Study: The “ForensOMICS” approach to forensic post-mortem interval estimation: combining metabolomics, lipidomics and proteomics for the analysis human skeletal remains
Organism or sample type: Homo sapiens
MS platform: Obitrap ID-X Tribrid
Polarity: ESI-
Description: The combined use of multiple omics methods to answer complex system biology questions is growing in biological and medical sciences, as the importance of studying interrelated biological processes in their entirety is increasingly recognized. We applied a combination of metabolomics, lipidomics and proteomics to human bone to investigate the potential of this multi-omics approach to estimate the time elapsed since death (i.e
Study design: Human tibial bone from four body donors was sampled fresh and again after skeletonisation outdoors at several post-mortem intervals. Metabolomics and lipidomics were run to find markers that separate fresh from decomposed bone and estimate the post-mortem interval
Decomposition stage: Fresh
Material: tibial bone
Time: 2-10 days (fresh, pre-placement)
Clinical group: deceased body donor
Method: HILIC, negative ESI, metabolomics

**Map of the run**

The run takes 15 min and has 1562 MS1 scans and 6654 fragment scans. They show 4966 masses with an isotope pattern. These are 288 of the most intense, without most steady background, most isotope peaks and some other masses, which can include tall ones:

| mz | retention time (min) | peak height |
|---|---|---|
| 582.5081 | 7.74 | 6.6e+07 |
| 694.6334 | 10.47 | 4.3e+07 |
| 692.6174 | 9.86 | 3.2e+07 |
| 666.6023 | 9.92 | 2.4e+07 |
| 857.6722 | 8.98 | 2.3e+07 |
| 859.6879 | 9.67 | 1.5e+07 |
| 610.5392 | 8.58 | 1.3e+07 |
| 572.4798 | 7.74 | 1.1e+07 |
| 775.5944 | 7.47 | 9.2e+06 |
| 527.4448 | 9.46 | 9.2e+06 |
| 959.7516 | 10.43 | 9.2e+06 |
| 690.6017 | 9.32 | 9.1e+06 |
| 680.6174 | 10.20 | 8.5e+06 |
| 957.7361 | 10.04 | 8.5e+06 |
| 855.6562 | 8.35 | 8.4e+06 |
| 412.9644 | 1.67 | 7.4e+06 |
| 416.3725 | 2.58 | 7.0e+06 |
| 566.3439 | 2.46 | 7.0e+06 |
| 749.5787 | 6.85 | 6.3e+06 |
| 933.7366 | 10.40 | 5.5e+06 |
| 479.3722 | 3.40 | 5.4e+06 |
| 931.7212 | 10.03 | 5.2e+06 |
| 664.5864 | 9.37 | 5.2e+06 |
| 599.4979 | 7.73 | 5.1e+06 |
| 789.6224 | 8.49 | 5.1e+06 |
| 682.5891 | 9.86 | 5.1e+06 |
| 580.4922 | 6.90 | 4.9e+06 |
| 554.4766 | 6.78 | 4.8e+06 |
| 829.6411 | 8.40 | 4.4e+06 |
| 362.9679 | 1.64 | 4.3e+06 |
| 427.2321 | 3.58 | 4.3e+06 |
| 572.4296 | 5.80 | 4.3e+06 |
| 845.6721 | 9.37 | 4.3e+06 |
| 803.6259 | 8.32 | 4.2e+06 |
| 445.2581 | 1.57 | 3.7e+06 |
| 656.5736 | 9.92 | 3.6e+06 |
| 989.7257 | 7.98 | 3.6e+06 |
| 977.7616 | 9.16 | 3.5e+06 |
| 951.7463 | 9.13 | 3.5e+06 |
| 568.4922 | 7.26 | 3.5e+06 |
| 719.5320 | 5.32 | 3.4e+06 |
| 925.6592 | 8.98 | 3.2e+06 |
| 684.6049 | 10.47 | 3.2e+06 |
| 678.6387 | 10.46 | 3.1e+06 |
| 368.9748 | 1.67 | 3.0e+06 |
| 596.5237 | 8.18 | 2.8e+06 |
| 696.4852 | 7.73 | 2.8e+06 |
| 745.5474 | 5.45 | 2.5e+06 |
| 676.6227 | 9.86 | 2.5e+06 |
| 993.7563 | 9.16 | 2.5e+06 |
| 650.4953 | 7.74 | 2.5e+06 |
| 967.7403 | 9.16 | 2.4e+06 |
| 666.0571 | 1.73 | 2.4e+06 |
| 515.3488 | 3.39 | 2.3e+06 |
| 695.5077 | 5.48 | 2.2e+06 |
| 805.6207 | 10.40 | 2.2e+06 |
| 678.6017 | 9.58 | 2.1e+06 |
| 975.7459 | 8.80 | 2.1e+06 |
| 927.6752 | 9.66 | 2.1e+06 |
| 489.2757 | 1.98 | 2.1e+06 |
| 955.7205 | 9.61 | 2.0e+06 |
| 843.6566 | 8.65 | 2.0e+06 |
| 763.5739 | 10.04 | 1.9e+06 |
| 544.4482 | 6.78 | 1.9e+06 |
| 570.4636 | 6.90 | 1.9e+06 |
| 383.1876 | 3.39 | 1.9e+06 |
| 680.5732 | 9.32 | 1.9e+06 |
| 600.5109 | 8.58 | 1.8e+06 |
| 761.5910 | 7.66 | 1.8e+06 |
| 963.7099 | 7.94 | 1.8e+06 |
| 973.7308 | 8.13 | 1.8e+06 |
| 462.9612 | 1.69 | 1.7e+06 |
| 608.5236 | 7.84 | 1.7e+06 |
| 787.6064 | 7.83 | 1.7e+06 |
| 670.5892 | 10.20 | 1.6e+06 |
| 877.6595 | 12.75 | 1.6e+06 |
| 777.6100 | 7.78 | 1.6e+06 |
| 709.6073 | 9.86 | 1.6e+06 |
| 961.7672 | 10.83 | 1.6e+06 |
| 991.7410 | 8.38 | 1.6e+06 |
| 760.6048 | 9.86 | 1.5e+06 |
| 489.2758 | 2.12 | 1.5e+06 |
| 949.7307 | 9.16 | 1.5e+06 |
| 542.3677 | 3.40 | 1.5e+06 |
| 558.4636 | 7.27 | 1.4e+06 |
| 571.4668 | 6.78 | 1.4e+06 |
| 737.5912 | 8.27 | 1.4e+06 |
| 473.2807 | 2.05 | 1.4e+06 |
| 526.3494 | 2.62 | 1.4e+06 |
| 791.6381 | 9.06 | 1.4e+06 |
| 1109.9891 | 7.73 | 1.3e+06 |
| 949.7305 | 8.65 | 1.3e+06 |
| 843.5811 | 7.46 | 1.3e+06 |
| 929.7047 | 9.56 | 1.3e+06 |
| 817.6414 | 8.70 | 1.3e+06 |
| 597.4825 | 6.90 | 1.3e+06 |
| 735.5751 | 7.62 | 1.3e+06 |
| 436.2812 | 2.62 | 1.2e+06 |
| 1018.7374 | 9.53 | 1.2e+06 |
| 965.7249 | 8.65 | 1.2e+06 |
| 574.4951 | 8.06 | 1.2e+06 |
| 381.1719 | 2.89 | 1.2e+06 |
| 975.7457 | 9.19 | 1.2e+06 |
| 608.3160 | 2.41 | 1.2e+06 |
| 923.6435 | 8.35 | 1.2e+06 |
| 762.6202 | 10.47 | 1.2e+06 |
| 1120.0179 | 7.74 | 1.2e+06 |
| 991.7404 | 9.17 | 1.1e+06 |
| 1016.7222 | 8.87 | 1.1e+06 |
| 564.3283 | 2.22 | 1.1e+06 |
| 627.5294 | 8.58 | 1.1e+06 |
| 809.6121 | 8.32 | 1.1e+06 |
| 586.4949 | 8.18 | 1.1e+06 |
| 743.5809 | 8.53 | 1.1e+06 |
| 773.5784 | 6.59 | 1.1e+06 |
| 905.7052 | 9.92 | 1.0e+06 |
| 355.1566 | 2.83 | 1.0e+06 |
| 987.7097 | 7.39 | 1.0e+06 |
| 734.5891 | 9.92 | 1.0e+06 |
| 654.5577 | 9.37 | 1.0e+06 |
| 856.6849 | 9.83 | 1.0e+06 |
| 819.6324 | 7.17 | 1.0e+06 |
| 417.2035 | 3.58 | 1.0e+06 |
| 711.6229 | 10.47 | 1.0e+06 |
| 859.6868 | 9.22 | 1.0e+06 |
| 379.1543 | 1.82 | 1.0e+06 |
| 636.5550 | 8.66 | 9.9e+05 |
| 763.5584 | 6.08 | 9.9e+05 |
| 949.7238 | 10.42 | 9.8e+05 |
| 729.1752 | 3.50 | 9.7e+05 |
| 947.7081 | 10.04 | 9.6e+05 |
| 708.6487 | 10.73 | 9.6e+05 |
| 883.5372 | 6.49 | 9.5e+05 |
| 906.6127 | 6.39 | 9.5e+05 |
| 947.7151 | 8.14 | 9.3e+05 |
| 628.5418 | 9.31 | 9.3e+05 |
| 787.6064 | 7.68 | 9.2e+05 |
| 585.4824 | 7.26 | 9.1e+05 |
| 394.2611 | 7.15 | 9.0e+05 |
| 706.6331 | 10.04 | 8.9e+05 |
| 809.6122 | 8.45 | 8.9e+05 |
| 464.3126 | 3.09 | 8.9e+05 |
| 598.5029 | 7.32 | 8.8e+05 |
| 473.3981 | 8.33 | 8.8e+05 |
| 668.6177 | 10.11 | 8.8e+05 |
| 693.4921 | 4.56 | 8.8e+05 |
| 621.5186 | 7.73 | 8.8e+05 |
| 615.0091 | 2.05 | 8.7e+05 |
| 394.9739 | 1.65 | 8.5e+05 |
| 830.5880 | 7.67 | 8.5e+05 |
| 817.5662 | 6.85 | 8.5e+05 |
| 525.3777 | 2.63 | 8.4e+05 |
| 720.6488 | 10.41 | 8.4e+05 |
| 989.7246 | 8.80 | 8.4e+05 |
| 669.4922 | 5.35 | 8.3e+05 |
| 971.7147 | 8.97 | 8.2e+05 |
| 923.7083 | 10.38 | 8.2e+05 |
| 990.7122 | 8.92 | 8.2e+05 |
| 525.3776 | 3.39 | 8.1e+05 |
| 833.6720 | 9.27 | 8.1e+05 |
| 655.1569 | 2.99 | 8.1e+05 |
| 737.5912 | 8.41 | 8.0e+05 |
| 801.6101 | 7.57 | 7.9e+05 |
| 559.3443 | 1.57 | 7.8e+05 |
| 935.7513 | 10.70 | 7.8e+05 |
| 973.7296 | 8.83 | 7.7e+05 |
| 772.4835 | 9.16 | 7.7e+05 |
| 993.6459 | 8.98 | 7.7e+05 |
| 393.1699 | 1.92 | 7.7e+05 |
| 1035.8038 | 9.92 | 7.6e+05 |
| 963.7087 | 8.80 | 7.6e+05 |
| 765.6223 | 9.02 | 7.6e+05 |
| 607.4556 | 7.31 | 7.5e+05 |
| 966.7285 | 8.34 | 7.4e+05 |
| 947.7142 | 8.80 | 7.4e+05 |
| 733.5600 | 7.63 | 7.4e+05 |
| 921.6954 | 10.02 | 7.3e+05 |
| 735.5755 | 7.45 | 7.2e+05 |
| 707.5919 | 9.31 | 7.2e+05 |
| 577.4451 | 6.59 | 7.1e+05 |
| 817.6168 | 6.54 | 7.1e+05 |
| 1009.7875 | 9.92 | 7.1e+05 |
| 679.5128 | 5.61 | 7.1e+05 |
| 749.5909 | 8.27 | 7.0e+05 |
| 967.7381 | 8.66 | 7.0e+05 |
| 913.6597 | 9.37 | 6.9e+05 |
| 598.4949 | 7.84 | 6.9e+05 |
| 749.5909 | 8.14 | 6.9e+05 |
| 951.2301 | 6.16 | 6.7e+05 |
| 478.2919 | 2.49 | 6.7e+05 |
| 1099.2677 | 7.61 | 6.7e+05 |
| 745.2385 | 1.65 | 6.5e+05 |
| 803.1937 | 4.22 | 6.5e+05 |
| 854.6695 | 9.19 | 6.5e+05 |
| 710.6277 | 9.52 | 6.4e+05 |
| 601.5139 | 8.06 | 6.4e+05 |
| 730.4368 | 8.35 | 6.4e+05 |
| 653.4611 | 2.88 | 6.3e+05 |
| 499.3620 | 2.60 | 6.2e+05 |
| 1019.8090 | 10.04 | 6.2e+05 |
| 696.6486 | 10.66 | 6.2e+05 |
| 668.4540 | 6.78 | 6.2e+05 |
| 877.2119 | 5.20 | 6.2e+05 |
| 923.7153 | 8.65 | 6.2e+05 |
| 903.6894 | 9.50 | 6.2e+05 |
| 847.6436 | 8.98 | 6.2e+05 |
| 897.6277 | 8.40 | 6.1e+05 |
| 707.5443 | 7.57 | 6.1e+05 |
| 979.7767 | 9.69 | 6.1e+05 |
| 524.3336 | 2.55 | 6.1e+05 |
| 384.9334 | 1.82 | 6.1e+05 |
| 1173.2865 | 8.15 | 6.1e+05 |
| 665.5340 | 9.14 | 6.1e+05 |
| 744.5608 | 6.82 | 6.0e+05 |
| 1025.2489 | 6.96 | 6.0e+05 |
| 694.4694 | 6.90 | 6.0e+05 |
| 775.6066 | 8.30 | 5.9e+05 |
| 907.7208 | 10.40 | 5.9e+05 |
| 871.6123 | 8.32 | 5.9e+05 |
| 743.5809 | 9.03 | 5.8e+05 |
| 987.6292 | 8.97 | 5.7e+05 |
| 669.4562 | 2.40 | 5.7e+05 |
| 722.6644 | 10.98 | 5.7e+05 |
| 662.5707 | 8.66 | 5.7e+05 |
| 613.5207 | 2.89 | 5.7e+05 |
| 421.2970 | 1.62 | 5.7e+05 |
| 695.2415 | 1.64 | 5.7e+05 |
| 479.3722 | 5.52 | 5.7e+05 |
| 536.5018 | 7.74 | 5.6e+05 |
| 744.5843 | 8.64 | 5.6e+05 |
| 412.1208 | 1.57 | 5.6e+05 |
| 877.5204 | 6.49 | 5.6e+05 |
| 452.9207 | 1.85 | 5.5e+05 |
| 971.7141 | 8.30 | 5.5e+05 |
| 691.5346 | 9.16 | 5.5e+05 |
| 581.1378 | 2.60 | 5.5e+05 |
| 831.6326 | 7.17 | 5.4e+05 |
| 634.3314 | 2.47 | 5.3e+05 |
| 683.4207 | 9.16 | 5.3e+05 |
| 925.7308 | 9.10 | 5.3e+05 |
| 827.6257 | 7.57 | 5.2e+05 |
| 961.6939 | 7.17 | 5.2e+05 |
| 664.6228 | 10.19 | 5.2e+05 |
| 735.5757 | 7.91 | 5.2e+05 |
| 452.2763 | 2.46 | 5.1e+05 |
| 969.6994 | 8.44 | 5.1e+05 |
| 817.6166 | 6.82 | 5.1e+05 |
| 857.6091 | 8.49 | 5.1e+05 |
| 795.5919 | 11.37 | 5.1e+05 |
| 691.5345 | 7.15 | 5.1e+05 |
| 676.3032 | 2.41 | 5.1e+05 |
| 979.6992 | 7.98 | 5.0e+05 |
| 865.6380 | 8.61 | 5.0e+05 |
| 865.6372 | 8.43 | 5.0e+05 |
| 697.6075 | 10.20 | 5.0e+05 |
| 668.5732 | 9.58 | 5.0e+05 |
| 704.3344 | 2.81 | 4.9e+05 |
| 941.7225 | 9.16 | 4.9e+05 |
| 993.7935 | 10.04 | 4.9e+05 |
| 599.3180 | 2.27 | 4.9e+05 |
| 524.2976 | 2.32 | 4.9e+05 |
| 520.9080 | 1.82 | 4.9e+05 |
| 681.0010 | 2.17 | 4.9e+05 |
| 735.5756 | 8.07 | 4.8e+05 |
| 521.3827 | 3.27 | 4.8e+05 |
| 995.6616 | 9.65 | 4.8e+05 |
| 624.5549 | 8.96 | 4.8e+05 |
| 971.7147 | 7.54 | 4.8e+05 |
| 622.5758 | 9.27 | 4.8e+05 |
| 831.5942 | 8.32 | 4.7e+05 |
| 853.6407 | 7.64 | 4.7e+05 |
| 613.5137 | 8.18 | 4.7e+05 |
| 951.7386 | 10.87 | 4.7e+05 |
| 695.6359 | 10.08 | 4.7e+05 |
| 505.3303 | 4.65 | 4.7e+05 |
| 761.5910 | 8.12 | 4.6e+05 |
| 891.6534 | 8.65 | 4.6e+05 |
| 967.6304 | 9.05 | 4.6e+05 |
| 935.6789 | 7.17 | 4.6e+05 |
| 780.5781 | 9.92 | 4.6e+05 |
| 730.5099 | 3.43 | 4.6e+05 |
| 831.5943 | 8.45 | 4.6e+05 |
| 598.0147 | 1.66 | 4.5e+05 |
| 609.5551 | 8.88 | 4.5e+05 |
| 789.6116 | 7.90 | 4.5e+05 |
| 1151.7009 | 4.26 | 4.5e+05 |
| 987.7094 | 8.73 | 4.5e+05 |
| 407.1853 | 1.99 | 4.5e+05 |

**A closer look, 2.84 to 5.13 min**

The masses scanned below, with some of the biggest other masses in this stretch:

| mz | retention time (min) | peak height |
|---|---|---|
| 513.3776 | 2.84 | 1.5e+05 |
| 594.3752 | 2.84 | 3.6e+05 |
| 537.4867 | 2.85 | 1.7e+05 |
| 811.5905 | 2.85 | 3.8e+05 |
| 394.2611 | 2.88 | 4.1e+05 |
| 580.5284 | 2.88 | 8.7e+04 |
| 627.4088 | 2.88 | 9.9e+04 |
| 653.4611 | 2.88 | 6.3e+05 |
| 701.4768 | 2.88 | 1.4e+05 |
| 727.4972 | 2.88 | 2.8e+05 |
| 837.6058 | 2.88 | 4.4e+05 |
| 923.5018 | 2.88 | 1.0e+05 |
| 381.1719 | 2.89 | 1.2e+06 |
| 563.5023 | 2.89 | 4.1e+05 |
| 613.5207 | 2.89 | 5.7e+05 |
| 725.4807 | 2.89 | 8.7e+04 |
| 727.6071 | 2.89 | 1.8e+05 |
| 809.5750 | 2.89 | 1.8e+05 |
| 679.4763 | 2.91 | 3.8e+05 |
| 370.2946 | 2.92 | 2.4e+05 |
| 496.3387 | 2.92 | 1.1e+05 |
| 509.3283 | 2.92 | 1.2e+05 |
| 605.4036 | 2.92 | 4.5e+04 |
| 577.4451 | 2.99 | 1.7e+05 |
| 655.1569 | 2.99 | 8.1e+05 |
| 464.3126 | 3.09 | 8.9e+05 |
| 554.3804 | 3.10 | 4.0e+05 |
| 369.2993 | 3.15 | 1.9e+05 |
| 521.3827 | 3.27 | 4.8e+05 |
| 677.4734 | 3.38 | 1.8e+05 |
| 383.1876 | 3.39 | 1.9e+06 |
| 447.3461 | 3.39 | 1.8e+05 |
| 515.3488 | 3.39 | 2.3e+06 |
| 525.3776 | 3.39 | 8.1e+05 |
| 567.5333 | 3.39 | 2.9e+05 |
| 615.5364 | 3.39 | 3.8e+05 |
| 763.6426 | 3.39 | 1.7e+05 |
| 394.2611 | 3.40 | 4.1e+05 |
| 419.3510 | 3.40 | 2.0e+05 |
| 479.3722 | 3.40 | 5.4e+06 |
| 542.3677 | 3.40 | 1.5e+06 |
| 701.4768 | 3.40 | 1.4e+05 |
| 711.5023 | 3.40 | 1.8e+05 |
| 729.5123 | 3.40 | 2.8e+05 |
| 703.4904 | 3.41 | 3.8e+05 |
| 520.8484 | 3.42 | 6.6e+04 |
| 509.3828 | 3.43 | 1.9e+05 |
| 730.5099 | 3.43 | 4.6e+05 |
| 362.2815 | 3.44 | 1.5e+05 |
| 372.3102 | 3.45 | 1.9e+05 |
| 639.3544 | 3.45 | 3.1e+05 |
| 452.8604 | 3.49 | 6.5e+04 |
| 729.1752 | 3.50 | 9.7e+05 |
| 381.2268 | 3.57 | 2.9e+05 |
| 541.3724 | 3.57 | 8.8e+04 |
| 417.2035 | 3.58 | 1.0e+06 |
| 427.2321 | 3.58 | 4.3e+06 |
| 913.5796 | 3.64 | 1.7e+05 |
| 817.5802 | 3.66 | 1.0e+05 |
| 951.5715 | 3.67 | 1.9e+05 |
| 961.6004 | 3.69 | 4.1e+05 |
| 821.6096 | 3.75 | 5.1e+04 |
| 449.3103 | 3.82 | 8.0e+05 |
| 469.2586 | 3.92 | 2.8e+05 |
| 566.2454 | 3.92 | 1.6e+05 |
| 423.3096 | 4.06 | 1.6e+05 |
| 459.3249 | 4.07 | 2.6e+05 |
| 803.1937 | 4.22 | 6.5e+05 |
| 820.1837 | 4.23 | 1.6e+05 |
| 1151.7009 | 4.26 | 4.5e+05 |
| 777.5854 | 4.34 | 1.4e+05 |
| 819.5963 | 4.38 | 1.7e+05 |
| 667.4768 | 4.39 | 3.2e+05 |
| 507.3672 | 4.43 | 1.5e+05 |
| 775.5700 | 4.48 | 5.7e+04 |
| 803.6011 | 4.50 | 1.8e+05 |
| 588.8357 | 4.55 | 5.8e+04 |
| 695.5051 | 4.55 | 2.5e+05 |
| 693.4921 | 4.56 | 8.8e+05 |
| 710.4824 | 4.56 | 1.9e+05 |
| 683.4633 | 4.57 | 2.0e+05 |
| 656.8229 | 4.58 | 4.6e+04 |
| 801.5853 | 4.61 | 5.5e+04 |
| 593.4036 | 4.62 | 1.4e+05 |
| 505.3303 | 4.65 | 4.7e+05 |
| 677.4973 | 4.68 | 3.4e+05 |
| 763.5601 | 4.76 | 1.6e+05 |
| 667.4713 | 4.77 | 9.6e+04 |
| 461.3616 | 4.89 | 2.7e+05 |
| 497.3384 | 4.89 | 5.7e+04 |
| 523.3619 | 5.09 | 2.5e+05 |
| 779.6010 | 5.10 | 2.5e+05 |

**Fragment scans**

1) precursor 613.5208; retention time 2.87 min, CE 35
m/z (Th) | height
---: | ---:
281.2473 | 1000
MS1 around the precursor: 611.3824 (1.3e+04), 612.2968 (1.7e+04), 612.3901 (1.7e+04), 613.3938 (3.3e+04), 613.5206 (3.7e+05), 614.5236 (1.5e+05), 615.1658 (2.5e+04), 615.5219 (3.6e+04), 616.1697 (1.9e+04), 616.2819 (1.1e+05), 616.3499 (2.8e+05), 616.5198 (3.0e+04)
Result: Ion formula probably C40H69O4-. Confidence 0.66.

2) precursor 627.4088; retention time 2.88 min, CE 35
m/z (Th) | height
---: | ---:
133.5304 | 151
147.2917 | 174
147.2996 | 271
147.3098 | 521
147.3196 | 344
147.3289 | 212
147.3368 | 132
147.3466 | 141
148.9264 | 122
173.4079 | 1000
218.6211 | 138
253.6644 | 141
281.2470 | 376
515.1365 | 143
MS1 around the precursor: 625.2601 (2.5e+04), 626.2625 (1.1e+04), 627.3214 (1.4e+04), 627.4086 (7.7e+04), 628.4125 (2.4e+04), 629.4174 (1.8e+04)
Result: Ion formula C34H59O10-; adduct and structure open. This scan alone may not settle the call. Some main peaks are unassigned, so the spectrum may be mixed.

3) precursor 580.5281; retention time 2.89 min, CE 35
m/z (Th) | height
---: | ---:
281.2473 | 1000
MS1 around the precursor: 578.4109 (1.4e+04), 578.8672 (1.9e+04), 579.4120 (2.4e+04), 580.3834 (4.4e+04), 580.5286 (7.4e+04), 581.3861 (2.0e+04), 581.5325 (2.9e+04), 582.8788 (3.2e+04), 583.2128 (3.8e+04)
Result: Ion formula probably C36H70NO4-. Confidence 0.81.

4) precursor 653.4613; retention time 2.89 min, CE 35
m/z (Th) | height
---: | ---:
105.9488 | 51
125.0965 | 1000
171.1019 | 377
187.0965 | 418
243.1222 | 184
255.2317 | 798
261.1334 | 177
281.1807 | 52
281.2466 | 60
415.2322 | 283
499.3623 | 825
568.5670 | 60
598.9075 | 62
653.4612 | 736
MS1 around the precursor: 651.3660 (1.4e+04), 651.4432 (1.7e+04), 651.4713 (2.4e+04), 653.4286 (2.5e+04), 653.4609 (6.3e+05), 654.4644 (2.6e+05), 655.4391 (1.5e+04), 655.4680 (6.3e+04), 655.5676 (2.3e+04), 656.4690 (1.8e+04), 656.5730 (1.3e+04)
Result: Ion formula probably C37H65O9-.

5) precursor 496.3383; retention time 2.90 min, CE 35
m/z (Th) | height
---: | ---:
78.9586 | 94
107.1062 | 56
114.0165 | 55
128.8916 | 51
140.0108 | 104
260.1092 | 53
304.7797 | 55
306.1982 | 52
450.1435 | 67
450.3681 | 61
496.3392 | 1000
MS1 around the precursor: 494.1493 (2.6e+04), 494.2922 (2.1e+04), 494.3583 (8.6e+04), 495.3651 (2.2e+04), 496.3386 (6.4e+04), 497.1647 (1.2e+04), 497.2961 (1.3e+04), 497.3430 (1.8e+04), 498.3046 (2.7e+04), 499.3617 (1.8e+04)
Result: Ion formula probably C24H51NO7P-. This scan alone may not settle the call.

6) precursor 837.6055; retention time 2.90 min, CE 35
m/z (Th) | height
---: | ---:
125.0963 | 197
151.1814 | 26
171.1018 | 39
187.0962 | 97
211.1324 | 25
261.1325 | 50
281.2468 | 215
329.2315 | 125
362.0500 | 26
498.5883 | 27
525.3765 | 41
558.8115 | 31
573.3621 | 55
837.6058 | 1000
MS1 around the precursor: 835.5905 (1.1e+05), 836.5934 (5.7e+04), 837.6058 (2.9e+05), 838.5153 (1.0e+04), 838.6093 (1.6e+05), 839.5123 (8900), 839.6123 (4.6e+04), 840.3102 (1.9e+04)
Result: C48H85O11-; most likely C48H86O11 as [M-H]-. No structure assigned. Confidence 0.78.

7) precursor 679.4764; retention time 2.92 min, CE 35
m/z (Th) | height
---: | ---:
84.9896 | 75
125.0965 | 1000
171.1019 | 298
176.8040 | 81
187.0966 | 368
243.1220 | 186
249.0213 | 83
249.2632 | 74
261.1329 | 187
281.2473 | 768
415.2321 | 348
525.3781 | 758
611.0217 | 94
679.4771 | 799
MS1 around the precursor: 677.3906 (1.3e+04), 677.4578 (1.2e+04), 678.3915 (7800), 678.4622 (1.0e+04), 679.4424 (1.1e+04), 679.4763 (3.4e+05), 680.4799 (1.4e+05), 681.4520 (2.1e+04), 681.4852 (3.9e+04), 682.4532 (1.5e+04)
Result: Ion formula probably C39H67O9-.

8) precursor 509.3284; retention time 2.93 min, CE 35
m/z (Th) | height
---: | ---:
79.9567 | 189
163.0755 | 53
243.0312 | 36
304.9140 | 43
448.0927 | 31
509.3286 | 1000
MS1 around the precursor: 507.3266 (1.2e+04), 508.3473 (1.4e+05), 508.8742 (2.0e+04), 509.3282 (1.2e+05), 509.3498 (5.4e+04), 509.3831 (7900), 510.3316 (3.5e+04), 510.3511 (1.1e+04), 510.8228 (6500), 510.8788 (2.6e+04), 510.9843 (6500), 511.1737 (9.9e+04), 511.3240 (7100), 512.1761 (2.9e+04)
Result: Ion formula C29H49O5S-; adduct and structure open. This scan alone may not settle the call. Confidence 0.96.

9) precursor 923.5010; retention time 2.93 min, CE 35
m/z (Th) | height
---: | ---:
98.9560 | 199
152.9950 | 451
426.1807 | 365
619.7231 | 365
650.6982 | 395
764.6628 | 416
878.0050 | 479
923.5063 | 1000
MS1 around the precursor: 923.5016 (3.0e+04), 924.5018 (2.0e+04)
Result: Ion formula C45H81O15P2-; adduct and structure open. This scan alone may not settle the call.

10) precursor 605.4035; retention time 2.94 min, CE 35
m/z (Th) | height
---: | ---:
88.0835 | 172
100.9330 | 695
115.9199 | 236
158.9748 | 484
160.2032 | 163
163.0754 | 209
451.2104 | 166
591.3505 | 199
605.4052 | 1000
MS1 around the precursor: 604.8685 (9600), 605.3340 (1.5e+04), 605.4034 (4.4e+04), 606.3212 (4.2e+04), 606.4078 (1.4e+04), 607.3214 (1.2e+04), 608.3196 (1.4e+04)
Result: Ion formula probably C35H57O8-. This scan alone may not settle the call. Some main peaks are unassigned, so the spectrum may be mixed.

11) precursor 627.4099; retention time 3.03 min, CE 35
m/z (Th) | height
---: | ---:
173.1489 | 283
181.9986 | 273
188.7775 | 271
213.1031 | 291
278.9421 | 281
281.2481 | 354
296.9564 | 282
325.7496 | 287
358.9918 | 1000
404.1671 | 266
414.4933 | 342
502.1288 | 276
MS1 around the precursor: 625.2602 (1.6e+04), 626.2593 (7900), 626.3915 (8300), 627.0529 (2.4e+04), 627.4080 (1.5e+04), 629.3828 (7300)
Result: Ion formula C34H59O10-; adduct and structure open. This scan alone may not settle the call. Some main peaks are unassigned, so the spectrum may be mixed. The spectrum may be mixed.

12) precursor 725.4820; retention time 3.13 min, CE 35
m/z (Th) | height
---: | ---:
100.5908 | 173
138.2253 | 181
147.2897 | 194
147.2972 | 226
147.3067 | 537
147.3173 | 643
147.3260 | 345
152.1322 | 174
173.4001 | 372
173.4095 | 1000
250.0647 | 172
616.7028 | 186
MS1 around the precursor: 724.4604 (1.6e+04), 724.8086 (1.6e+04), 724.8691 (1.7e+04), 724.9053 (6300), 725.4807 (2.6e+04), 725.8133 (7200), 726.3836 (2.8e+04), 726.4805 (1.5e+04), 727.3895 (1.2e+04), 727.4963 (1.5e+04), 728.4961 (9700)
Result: Ion formula C40H69O11-; adduct and structure open. This ion alone may not settle the call. Some main peaks are unassigned, so the spectrum may be mixed. The spectrum may be mixed.

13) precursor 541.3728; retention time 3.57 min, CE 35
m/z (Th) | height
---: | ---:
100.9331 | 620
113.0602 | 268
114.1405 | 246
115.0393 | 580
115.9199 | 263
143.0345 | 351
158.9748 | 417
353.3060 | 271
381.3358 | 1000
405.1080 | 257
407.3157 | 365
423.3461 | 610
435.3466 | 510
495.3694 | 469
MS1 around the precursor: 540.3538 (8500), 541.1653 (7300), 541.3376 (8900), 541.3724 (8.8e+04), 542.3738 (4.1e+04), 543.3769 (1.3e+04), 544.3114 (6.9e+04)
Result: Ion formula C30H53O8-; adduct and structure open. Confidence 0.95.

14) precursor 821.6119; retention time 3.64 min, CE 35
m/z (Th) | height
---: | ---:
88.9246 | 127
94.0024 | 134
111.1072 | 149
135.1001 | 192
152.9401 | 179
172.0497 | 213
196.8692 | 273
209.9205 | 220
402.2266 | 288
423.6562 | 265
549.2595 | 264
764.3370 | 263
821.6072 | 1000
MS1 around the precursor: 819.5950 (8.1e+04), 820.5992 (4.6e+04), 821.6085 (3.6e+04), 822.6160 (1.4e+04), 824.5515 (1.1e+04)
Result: Ion formula probably C48H83O10-. The selected precursor is its M+2 isotope peak.

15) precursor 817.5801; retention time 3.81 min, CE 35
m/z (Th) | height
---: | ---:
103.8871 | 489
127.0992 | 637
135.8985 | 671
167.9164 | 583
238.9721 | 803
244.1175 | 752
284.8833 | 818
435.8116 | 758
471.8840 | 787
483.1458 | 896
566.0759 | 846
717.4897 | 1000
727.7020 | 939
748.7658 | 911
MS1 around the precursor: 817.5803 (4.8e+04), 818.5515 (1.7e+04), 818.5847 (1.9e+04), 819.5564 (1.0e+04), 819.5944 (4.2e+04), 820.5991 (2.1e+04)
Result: Ion formula C48H81O10-; adduct and structure open. This scan alone may not settle the call. Some main peaks are unassigned, so the spectrum may be mixed.

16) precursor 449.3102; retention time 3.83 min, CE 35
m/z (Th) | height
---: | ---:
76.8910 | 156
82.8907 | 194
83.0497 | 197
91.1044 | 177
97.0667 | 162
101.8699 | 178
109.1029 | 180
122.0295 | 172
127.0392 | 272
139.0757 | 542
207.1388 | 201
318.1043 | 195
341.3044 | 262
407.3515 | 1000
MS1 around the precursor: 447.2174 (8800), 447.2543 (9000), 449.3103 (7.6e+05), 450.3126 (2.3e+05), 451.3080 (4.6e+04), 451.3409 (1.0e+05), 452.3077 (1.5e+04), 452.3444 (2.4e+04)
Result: No annotation.

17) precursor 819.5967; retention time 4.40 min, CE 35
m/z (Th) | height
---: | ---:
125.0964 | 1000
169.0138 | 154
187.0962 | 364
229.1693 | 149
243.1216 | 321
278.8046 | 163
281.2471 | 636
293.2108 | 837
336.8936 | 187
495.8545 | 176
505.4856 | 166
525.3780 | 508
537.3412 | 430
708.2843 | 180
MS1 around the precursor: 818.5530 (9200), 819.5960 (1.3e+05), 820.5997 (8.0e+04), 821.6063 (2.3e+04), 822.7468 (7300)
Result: Assigned ions: 293.2108 C18H29O3-, 281.2471 C18H33O2-, 125.0964 C8H13O-. Ion formula C48H83O10-; adduct and structure open. Confidence 0.99. Likely class: Glycerolipids.

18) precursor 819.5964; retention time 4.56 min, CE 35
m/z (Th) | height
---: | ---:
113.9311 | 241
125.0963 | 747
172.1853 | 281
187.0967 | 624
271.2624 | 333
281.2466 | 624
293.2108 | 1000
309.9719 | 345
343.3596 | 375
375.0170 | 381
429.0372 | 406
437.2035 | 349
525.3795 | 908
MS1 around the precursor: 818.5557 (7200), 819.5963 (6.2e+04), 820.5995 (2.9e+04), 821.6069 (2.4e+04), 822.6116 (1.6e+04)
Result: Ion formula probably C48H83O10-.

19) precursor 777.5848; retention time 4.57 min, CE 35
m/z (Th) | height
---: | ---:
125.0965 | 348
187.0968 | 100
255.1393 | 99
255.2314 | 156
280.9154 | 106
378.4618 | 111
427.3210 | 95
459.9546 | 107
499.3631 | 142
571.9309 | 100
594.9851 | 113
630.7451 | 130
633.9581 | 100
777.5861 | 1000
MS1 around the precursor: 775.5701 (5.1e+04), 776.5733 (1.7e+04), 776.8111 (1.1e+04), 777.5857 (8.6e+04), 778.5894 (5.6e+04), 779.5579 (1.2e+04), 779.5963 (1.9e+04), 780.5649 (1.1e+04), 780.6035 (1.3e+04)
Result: Ion formula C46H81O9-; adduct and structure open. This scan alone may not settle the call.

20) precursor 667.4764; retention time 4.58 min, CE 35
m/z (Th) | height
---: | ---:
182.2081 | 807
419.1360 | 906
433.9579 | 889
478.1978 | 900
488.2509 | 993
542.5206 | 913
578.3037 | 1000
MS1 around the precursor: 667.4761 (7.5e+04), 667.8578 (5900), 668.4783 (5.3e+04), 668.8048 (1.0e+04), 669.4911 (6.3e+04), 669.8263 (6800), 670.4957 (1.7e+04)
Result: Ion formula probably C38H67O9-. This ion alone may not settle the call. Some main peaks are unassigned, so the spectrum may be mixed.

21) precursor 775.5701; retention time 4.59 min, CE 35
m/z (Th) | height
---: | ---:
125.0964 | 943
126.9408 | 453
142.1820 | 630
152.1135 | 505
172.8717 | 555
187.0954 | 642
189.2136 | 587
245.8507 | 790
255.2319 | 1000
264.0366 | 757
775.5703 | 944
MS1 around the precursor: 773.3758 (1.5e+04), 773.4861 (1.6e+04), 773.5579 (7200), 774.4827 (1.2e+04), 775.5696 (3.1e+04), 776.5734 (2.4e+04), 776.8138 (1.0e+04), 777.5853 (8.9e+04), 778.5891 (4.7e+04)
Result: Ion formula probably C46H79O9-. This ion alone may not settle the call. Some main peaks are unassigned, so the spectrum may be mixed.

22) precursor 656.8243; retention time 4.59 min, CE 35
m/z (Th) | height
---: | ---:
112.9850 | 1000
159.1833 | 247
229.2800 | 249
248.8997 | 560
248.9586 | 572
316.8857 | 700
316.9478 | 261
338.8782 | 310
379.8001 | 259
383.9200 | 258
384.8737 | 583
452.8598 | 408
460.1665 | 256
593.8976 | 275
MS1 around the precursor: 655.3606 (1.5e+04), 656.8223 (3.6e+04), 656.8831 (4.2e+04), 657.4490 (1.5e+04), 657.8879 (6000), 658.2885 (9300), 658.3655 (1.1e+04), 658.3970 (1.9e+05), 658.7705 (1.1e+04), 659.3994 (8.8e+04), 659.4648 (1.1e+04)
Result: Reads as inorganic or metal-containing ion. Confidence 0.80. The spectrum may be mixed.

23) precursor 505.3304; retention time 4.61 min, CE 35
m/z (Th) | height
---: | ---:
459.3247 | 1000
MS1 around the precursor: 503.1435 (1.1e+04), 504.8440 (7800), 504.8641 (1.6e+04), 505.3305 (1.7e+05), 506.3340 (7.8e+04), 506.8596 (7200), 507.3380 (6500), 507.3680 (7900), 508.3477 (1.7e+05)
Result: Neutral losses: CH2O2 to 459.3247. Ion formula C33H45O4-; adduct and structure open. This scan alone may not settle the call. Confidence 0.94.

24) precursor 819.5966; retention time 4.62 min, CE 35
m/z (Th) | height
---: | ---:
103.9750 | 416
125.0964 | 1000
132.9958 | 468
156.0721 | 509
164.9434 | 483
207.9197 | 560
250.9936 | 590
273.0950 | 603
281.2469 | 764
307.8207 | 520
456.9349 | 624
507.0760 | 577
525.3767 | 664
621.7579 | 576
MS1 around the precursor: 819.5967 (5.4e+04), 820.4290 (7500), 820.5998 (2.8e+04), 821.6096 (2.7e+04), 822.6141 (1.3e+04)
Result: Ion formula C48H83O10-; adduct and structure open. This scan alone may not settle the call. Some main peaks are unassigned, so the spectrum may be mixed.

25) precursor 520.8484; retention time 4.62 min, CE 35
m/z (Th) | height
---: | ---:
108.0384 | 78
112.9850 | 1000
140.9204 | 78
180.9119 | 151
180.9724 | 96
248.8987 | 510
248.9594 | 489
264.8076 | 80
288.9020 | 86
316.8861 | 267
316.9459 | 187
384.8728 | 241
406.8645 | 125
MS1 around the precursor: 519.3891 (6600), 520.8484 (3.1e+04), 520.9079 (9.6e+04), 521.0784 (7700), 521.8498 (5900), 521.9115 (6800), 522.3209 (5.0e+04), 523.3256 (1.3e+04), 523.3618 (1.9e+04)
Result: Reads as inorganic or metal-containing ion. Confidence 0.80. The spectrum may be mixed.

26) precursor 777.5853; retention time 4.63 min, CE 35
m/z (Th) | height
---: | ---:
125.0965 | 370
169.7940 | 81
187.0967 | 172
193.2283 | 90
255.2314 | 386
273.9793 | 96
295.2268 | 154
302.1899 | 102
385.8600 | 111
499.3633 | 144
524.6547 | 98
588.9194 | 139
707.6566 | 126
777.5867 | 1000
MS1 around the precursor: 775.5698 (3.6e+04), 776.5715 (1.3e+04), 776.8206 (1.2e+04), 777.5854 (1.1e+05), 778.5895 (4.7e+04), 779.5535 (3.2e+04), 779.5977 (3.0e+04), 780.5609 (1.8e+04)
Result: Ion formula probably C46H81O9-.

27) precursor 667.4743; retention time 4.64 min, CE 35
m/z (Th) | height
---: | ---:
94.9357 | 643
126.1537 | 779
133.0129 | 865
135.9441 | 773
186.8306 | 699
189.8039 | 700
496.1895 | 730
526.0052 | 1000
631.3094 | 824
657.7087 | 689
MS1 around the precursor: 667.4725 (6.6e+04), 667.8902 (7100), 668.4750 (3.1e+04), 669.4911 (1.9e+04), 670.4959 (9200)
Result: Ion formula probably C38H67O9-. This ion alone may not settle the call. Some main peaks are unassigned, so the spectrum may be mixed.

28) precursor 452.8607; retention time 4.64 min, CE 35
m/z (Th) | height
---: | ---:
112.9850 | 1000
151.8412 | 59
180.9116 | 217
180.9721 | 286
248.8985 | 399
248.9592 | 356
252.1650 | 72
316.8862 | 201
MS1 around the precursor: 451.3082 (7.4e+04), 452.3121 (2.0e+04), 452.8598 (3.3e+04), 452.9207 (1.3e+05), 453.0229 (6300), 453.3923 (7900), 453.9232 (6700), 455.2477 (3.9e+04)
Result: Reads as inorganic or metal-containing ion. Confidence 0.80. The spectrum may be mixed.

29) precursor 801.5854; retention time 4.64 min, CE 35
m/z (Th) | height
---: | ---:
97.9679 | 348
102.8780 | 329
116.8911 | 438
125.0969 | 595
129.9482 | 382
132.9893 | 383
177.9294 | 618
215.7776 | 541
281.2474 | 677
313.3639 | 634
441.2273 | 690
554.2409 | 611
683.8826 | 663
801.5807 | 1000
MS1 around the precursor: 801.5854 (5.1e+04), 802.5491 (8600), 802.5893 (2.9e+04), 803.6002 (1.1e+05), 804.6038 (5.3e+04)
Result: Ion formula C48H81O9-; adduct and structure open. This scan alone may not settle the call. Some main peaks are unassigned, so the spectrum may be mixed.

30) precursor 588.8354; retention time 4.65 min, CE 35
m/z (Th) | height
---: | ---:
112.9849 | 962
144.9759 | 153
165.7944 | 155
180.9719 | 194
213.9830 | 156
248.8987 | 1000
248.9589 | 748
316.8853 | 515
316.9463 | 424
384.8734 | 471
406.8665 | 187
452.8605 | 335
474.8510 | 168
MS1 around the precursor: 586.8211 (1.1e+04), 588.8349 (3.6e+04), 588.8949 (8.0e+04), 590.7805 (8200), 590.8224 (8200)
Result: Reads as inorganic or metal-containing ion. Confidence 0.80. The spectrum may be mixed.

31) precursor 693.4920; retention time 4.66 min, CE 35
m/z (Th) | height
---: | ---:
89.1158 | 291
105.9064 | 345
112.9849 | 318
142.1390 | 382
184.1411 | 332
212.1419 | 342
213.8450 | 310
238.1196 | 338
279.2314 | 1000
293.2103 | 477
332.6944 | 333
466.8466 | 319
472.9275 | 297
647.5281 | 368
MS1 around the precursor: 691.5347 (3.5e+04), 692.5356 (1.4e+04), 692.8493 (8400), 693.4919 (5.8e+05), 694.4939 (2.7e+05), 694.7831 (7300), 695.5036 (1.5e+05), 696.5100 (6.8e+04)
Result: Ion formula probably C38H68F3O7-. This ion alone may not settle the call. Some main peaks are unassigned, so the spectrum may be mixed.

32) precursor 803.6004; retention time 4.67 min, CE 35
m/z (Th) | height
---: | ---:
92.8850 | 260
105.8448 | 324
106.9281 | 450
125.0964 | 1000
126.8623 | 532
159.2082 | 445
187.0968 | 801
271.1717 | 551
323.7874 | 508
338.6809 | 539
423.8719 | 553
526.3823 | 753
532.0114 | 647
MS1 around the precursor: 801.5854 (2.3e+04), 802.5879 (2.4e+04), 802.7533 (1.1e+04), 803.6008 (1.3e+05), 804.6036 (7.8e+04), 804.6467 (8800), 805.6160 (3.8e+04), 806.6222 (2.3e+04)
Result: Ion formula C48H83O9-; adduct and structure open. This scan alone may not settle the call. Some main peaks are unassigned, so the spectrum may be mixed.

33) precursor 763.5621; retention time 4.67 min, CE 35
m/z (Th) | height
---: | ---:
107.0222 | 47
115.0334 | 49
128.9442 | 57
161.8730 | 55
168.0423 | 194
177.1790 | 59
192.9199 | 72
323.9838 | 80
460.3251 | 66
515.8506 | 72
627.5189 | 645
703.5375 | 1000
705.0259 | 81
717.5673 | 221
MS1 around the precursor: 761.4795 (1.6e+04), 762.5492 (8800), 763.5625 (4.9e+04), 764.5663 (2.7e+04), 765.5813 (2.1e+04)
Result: Neutral losses: C2H4O2 to 703.5375. Likely the lipid SM 34:1;O3 (C39H79N2O7P, [M+HCOO]-). This scan alone may not settle the call. Confidence 0.71.

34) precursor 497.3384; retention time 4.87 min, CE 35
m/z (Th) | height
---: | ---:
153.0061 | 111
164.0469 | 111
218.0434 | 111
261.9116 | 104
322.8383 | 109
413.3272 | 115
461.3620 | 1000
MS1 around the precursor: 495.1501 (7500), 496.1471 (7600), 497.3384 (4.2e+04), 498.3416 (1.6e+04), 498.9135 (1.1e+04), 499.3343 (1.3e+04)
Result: C29H50ClO4-; most likely C29H50O4 as [M+Cl]-. No structure assigned. This ion alone may not settle the call. Confidence 0.91.

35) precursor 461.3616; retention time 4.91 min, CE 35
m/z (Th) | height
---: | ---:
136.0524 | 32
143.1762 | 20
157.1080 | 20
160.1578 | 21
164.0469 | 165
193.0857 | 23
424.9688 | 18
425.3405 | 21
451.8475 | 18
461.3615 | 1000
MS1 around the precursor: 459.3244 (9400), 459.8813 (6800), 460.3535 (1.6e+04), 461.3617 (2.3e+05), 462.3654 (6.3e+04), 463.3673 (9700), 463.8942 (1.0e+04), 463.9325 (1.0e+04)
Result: Elutes with scan 34, and the two masses fit one molecule, C29H50O4, as [M+Cl]- there and [M-H]- here. So this ion is probably C29H49O4-.
Structure candidates for C29H50O4 [M-H]-, most likely first:
  0.08 CC1=C(C)C(=O)C2(CCC(C)(O)CCCC(C)CCCC(C)CCCC(C)C)OC2(C)C1=O
  0.08 CC(=O)C12OC(C)(CCCC(C)CCCC(C)CCCC(C)C)CCC1(O)C(=O)C(C)=C2C
  0.04 CC1=C(C)C2(OO)OC(C)(CCCC(C)CCCC(C)CCCC(C)C)CCC2=C(C)C1=O
  0.04 CC1=C(C)C(=O)C2(C)OC(C)(CCCC(C)CCCC(C)CCCC(C)C)CCC2(O)C1=O
  0.03 Alpha-Tocospiro A, CC(=O)C1(O)C(C)=C(C)C(=O)C12CCC(C)(CCCC(C)CCCC(C)CCCC(C)C)O2
  0.73 something else

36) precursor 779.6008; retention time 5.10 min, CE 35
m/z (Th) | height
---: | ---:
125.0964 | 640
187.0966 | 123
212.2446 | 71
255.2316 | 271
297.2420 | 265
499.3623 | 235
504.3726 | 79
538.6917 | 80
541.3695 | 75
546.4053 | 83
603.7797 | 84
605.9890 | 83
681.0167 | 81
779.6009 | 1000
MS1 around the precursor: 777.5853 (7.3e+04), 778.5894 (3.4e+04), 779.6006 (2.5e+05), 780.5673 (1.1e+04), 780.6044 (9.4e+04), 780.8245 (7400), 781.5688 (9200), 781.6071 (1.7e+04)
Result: C46H83O9-; most likely C46H84O9 as [M-H]-. No structure assigned. This scan alone may not settle the call. Confidence 0.91.

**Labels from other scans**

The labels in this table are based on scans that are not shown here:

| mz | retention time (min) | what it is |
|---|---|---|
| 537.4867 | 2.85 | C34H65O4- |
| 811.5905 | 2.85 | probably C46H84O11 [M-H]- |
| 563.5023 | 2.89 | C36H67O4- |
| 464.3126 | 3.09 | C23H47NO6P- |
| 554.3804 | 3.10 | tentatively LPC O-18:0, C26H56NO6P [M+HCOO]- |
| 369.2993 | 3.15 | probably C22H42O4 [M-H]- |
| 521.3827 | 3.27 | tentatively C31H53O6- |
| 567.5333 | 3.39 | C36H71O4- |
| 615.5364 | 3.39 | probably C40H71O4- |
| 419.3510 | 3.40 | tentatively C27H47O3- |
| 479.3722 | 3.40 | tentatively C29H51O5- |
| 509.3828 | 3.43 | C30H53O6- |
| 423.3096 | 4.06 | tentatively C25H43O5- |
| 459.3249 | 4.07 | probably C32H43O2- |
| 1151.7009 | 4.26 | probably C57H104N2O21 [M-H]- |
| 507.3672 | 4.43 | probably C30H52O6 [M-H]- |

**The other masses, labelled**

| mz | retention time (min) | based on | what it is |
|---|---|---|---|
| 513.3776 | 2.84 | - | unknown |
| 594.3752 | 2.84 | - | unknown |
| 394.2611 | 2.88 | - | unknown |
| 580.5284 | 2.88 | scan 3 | tentatively C36H70NO4- |
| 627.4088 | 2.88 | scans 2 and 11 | probably C34H59O10- (the spectrum may be mixed) |
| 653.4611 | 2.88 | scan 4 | tentatively C37H65O9- |
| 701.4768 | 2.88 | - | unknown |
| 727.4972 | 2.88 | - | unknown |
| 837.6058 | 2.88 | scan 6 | probably C48H86O11 [M-H]- |
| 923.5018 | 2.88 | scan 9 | probably C45H81O15P2- |
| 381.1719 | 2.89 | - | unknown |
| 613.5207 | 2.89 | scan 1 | tentatively C40H69O4- |
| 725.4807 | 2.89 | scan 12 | probably C40H69O11- (the spectrum may be mixed) |
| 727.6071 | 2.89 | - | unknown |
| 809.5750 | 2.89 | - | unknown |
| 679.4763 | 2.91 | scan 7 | tentatively C39H67O9- |
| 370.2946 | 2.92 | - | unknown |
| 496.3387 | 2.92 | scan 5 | tentatively C24H51NO7P- |
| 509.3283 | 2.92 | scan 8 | probably C29H49O5S- |
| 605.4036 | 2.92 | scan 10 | tentatively C35H57O8- (the spectrum may be mixed) |
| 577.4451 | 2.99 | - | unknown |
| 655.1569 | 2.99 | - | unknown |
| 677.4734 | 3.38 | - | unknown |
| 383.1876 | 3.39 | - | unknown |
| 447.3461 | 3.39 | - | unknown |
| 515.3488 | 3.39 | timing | probably [M+Cl]- of the molecule that gives 479.3722 (tentatively C29H52O5) |
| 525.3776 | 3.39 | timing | probably [M+HCOO]- of the molecule that gives 479.3722 (tentatively C29H52O5) |
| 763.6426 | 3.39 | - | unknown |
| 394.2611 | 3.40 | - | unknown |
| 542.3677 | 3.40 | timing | probably [M+NO3]- of the molecule that gives 479.3722 (tentatively C29H52O5) |
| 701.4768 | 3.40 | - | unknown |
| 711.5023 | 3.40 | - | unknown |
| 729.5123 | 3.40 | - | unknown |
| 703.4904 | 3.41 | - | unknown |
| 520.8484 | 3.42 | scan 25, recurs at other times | probably an inorganic or metal-containing ion (perhaps background, or a peak's tail) |
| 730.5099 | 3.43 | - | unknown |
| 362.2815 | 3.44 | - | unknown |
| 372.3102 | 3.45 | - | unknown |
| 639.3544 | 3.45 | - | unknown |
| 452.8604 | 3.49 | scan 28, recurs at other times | probably an inorganic or metal-containing ion (perhaps background, or a peak's tail) |
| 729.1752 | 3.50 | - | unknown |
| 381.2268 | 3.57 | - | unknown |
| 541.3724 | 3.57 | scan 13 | C30H53O8- |
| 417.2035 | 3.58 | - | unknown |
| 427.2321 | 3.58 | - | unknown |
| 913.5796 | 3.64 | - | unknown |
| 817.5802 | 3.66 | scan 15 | probably C48H81O10- (the spectrum may be mixed) |
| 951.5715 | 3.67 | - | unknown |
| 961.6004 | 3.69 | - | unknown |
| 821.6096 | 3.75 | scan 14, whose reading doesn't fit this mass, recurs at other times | unknown (perhaps background, or a peak's tail) |
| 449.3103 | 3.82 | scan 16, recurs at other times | unknown (perhaps background, or a peak's tail) |
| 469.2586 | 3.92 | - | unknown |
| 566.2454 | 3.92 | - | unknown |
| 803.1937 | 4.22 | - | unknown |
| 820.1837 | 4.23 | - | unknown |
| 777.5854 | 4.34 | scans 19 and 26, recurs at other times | probably C46H81O9- (perhaps background, or a peak's tail) |
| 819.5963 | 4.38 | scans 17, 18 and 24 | C48H83O10- |
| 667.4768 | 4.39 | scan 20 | tentatively C38H67O9- (the spectrum may be mixed) |
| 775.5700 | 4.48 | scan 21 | tentatively C46H79O9- (the spectrum may be mixed) |
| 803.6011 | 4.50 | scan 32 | probably C48H83O9- (the spectrum may be mixed) |
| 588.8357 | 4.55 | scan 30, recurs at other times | probably an inorganic or metal-containing ion (perhaps background, or a peak's tail) |
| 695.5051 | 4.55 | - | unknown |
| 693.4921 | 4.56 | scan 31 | tentatively C38H68F3O7- (the spectrum may be mixed), which with 683.4633 and 710.4824 fits [M+HCOO]- of C37H67F3O5 |
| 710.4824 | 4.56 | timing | probably [M+NO3]- of the molecule that gives 693.4921 (tentatively C37H67F3O5) |
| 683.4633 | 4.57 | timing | probably [M+Cl]- of the molecule that gives 693.4921 (tentatively C37H67F3O5) |
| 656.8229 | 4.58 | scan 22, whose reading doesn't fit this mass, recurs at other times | unknown (perhaps background, or a peak's tail) |
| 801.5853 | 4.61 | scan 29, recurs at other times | probably C48H81O9- (the spectrum may be mixed) (perhaps background, or a peak's tail) |
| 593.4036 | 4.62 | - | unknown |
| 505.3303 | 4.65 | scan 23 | probably C33H45O4- |
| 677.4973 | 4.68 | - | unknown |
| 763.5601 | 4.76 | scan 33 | likely SM 34:1;O3, C39H79N2O7P [M+HCOO]- |
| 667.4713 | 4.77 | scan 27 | tentatively C38H67O9- (the spectrum may be mixed) |
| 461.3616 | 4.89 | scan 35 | probably C29H50O4 [M-H]- |
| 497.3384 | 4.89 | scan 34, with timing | probably [M+Cl]- of the molecule that gives 461.3616 (C29H50O4) |
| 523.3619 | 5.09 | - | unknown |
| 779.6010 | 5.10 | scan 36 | probably C46H84O9 [M-H]- |

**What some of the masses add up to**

- At 3.40 min, 4 masses probably come from one molecule, C29H52O5: 479.3722 [M-H]-, 525.3776 [M+HCOO]-, 515.3488 [M+Cl]- and 542.3677 [M+NO3]-.
- At 4.56 min, 3 masses probably come from one molecule, C37H67F3O5: 693.4921 [M+HCOO]-, 683.4633 [M+Cl]- and 710.4824 [M+NO3]-.
- At 4.89 min, 2 masses probably come from one molecule, C29H50O4: 461.3616 [M-H]- and 497.3384 [M+Cl]-.